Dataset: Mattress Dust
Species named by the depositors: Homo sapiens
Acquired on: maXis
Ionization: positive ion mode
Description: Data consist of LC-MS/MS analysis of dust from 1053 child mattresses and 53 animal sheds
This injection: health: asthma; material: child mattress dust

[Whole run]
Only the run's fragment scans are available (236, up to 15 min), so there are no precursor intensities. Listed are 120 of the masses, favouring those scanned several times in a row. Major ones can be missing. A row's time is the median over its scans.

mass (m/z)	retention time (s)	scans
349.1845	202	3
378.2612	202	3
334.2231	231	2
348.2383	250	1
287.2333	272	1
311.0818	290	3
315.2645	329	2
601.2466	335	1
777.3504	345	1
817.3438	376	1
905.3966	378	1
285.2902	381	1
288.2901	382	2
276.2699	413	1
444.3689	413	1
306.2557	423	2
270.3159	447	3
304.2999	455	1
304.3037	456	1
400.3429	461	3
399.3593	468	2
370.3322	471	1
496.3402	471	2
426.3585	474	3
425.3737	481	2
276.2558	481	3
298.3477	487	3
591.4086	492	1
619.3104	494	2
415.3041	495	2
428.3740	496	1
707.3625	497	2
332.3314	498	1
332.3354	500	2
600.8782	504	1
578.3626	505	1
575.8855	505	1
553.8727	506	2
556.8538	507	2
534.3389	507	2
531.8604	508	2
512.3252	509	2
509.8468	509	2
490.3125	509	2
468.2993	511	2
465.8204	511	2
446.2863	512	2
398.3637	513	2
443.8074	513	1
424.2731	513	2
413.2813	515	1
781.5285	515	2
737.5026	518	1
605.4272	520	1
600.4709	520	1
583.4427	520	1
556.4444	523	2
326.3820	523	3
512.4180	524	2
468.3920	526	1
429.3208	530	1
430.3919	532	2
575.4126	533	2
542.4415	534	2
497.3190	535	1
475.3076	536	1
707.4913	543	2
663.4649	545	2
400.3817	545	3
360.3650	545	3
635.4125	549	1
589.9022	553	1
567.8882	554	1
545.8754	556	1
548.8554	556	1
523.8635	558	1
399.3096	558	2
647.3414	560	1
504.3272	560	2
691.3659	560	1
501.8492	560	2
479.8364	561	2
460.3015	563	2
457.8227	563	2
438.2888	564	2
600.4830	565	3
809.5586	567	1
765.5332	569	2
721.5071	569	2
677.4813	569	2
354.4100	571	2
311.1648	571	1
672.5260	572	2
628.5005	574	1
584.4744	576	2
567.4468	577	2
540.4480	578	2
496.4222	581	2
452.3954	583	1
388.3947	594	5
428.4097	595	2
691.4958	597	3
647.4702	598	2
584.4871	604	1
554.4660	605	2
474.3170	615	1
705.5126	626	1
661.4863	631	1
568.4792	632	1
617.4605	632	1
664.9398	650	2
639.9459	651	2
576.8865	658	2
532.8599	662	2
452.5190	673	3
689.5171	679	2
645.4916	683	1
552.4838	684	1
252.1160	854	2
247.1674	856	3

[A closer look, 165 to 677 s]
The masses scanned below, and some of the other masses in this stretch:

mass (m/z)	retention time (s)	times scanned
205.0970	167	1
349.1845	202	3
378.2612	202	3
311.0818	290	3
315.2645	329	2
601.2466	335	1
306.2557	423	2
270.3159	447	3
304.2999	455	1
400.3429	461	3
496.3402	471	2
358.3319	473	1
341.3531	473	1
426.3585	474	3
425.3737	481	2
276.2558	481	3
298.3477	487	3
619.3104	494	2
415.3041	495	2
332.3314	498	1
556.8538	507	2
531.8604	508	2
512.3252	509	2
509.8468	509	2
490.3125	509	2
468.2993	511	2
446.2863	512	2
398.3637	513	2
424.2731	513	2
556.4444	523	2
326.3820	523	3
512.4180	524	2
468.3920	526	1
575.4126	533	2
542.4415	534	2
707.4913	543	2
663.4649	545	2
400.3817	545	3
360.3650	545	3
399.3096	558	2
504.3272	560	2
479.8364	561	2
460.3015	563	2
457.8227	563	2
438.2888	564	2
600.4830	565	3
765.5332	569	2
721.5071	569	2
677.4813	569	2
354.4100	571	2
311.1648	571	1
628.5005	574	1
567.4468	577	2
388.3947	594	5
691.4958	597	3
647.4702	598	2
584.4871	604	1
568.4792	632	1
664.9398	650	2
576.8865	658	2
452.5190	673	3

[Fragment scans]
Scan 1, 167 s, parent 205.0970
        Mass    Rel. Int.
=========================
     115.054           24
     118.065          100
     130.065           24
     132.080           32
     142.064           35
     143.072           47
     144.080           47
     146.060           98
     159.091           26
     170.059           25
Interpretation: C11H12N2O2, seen as [M+H]+. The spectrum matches Tryptophan, C(c1c[nH]c2ccccc12)C(N)C(=O)O (MSI level 2).

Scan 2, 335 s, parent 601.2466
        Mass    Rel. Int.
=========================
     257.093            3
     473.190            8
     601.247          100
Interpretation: Likely formula C26H42O14 ([M+Na]+, ion C26H42NaO14+). This ion alone may not settle the call.

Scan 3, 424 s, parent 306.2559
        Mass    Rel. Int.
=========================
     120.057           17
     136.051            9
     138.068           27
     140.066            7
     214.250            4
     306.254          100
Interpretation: Likely (3-chloro-2-hydroxypropyl)-dodecyl-dimethylazanium, CCCCCCCCCCCC[N+](C)(C)CC(O)CCl or a close isomer (C17H37ClNO, [M]+).

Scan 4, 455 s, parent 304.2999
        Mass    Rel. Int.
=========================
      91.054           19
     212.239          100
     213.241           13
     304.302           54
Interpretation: Fragment formulas: 212.239 C14H30N+, 91.054 C7H7+. [M]+ of C21H38N: Benzododecinium, CCCCCCCCCCCC[N+](C)(C)Cc1ccccc1, or an isomer much like it.

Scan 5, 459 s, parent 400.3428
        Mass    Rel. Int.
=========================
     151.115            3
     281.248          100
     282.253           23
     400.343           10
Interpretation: The ion is C23H46NO4+.

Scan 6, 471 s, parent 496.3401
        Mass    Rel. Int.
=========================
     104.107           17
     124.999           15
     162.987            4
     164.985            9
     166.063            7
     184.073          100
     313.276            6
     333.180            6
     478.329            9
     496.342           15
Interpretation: LPC 16:0, C24H50NO7P, [M+H]+; lysophosphatidylcholine by its class-specific fragments. Branching and the place of the chain on the backbone are not determined.

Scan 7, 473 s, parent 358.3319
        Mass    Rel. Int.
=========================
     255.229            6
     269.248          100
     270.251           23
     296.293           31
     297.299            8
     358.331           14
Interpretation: Assigned product ions: 296.293 C19H38NO+, 269.248 C17H33O2+. The ion is C21H44NO3+.

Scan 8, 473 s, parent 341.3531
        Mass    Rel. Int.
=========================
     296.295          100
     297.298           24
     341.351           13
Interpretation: Likely formula C21H44N2O ([M+H]+, ion C21H45N2O+). Class: Fatty Acyls.
Ranked candidates for C21H44N2O [M+H]+: 0.42 N-[3-(dimethylamino)propyl]hexadecanamide, CCCCCCCCCCCCCCCC(=O)NCCCN(C)C; 0.05 N-[2-(dimethylamino)ethyl]-N-methylhexadecanamide, CCCCCCCCCCCCCCCC(=O)N(C)CCN(C)C; 0.04 N-[2-(dimethylamino)ethyl]heptadecanamide, CCCCCCCCCCCCCCCCC(=O)NCCN(C)C; 0.49 none of these

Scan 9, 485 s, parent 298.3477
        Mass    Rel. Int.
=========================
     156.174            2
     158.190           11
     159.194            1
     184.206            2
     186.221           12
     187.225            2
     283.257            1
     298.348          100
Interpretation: The ion is C20H44N+.

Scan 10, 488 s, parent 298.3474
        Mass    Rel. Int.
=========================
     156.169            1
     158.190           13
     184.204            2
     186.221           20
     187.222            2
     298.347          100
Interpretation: The ion is C20H44N+. Class: Organonitrogen compounds.

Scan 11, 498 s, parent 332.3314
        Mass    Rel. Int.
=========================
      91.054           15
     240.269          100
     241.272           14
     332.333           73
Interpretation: Assigned ions: 240.269 C16H34N+, 91.054 C7H7+. [M]+ of C23H42N: Benzyl-dimethyl-tetradecylammonium, CCCCCCCCCCCCCC[N+](C)(C)Cc1ccccc1, or an isomer much like it.

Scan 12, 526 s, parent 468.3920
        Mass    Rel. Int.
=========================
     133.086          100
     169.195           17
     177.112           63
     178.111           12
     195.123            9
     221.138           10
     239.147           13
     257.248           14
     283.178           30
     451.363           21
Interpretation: Fragment formulas: 451.363 C24H51O7+, 283.178 C12H27O7+, 169.195 C12H25+. Likely formula C24H50O7 ([M+NH4]+, ion C24H54NO7+).

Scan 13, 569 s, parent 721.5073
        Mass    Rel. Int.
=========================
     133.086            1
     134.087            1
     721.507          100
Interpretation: Likely formula C36H74O12 ([M+Na]+, ion C36H74NaO12+). This ion alone may not settle the call.

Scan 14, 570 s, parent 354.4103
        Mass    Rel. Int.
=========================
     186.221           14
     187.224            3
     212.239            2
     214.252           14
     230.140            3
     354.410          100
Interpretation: The ion is C24H52N+.

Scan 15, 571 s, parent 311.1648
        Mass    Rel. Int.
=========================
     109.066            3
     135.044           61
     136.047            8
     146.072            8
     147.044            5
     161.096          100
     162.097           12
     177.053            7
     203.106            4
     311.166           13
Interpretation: [M+H]+, C20H22O3, COc1ccc(C(=O)CC(=O)c2ccc(C(C)(C)C)cc2)cc1, Avobenzone [level 2]

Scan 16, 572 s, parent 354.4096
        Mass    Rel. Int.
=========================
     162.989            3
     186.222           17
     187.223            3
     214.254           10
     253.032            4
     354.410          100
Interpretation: Fragments: 214.254 C14H32N+, 186.222 C12H28N+. The ion is C24H52N+.

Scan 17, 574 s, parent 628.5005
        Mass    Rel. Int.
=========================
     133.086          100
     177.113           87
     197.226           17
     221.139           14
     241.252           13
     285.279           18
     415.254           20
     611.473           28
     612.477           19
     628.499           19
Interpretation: Likely formula C32H66O10 ([M+NH4]+, ion C32H70NO10+).
Ranked candidates for C32H66O10 [M+NH4]+: 0.49 CCCCCCCCCCCCCCOCCOCCOCCOCCOCCOCCOCCOCCOCCO; 0.51 none of these

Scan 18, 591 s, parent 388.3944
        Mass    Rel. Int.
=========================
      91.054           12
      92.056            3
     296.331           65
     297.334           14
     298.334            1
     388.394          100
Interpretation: [M]+ of C27H50N: N-Benzyldimethylstearyl ammonium, CCCCCCCCCCCCCCCCCC[N+](C)(C)Cc1ccccc1, or an isomer much like it. Class: Benzene and substituted derivatives.

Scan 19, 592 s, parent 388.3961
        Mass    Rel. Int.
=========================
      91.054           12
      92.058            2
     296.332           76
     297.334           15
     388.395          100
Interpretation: Assigned ions: 296.332 C20H42N+, 91.054 C7H7+. [M]+ of C27H50N: N-Benzyldimethylstearyl ammonium, CCCCCCCCCCCCCCCCCC[N+](C)(C)Cc1ccccc1, or an isomer much like it. Class: Benzene and substituted derivatives.

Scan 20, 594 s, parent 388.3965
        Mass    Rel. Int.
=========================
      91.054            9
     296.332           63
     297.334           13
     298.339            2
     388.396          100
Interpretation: [M]+ of C27H50N: N-Benzyldimethylstearyl ammonium, CCCCCCCCCCCCCCCCCC[N+](C)(C)Cc1ccccc1, or an isomer much like it. Class: Benzene and substituted derivatives.

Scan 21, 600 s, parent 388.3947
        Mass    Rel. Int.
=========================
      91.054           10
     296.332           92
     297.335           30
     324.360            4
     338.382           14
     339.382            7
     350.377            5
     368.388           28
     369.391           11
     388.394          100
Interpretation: [M]+ of C27H50N: N-Benzyldimethylstearyl ammonium, CCCCCCCCCCCCCCCCCC[N+](C)(C)Cc1ccccc1, or an isomer much like it.

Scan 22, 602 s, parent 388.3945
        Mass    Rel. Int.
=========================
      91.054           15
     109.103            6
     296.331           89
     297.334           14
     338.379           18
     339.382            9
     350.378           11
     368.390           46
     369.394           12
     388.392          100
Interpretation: [M]+ of C27H50N: N-Benzyldimethylstearyl ammonium, CCCCCCCCCCCCCCCCCC[N+](C)(C)Cc1ccccc1, or an isomer much like it.

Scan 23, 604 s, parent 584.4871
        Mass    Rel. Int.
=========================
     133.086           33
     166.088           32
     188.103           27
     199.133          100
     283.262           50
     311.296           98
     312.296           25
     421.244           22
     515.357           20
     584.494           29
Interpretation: Formula candidates: C34H66NO6+ 0.66. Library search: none.

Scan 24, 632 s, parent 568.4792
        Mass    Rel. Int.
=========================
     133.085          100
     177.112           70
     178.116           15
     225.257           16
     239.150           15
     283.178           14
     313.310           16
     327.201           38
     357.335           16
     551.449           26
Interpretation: Likely formula C30H62O8 ([M+NH4]+, ion C30H66NO8+).
Ranked candidates for C30H62O8 [M+NH4]+: 0.48 CCCCCCCCCCCCCCCCOCCOCCOCCOCCOCCOCCOCCO; 0.52 none of these

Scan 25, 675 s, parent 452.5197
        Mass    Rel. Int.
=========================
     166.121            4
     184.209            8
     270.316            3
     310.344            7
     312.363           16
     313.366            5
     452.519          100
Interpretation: Peaks explained: 312.363 C21H46N+, 310.344 C21H44N+, 270.316 C18H40N+. [M]+ of C31H66N; a weak lead is tris-decyl(methyl)azanium, CCCCCCCCCC[N+](C)(CCCCCCCCCC)CCCCCCCCCC or something close to it. Class: Organonitrogen compounds.

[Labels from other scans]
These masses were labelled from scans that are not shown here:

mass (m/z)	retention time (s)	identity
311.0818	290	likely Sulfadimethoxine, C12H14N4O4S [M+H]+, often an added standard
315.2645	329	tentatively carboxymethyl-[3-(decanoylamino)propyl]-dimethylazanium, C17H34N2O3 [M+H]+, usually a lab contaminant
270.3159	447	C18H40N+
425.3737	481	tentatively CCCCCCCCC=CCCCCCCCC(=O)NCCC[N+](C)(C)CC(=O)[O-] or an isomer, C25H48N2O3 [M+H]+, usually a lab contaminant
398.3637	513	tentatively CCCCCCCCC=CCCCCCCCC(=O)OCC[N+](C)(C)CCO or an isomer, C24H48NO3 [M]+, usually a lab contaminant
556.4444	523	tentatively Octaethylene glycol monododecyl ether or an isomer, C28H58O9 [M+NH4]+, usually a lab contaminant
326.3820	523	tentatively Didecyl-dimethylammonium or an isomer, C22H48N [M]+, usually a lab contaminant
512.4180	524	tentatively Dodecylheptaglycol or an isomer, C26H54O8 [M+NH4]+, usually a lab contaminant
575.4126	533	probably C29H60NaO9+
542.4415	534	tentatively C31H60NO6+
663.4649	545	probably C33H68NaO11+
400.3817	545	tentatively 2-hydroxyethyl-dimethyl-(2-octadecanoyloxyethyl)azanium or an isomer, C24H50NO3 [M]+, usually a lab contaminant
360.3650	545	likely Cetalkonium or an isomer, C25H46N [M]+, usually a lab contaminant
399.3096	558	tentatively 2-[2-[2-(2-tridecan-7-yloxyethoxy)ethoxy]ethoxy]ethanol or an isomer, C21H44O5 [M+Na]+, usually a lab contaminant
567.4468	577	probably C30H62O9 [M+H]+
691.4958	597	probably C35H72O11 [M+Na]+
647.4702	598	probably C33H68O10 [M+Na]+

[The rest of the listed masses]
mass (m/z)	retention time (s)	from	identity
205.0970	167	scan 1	putatively Tryptophan, C11H12N2O2 [M+H]+
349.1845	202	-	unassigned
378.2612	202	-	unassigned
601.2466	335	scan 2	probably C26H42O14 [M+Na]+
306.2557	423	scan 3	likely (3-chloro-2-hydroxypropyl)-dodecyl-dimethylazanium or an isomer, C17H37ClNO [M]+, usually a lab contaminant
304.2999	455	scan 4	Benzododecinium or an isomer, C21H38N [M]+, usually a lab contaminant
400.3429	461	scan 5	C23H46NO4+
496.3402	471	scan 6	LPC 16:0, C24H50NO7P [M+H]+
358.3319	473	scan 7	C21H44NO3+
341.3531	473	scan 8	probably C21H44N2O [M+H]+
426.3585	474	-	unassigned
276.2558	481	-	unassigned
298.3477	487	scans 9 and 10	C20H44N+
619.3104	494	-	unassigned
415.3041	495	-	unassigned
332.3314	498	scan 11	Benzyl-dimethyl-tetradecylammonium or an isomer, C23H42N [M]+, usually a lab contaminant
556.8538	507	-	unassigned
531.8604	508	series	probably an ethoxylated polymer, in a series 44.026 Da apart in neutral mass
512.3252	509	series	probably an ethoxylated polymer, in a series 44.026 Da apart in neutral mass
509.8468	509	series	probably an ethoxylated polymer, in a series 44.026 Da apart in neutral mass
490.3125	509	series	probably an ethoxylated polymer, in a series 44.026 Da apart in neutral mass
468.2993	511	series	probably an ethoxylated polymer, in a series 44.026 Da apart in neutral mass
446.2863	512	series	probably an ethoxylated polymer, in a series 44.026 Da apart in neutral mass
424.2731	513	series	probably an ethoxylated polymer, in a series 44.026 Da apart in neutral mass
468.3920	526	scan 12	probably C24H50O7 [M+NH4]+
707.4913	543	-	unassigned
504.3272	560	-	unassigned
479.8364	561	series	probably an ethoxylated polymer, in a series 44.026 Da apart in neutral mass
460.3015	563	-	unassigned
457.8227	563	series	probably an ethoxylated polymer, in a series 44.026 Da apart in neutral mass
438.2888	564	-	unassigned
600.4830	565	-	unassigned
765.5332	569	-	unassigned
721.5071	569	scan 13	probably C36H74O12 [M+Na]+
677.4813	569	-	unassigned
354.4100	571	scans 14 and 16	C24H52N+
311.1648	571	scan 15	putatively Avobenzone, C20H22O3 [M+H]+
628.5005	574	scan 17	probably C32H66O10 [M+NH4]+, in a PEG-type series, so probably a contaminant
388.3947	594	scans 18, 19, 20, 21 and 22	N-Benzyldimethylstearyl ammonium or an isomer, C27H50N [M]+, usually a lab contaminant
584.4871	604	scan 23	unassigned
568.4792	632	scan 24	probably C30H62O8 [M+NH4]+
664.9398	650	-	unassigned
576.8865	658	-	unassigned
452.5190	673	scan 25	tentatively tris-decyl(methyl)azanium or an isomer, C31H66N [M]+, usually a lab contaminant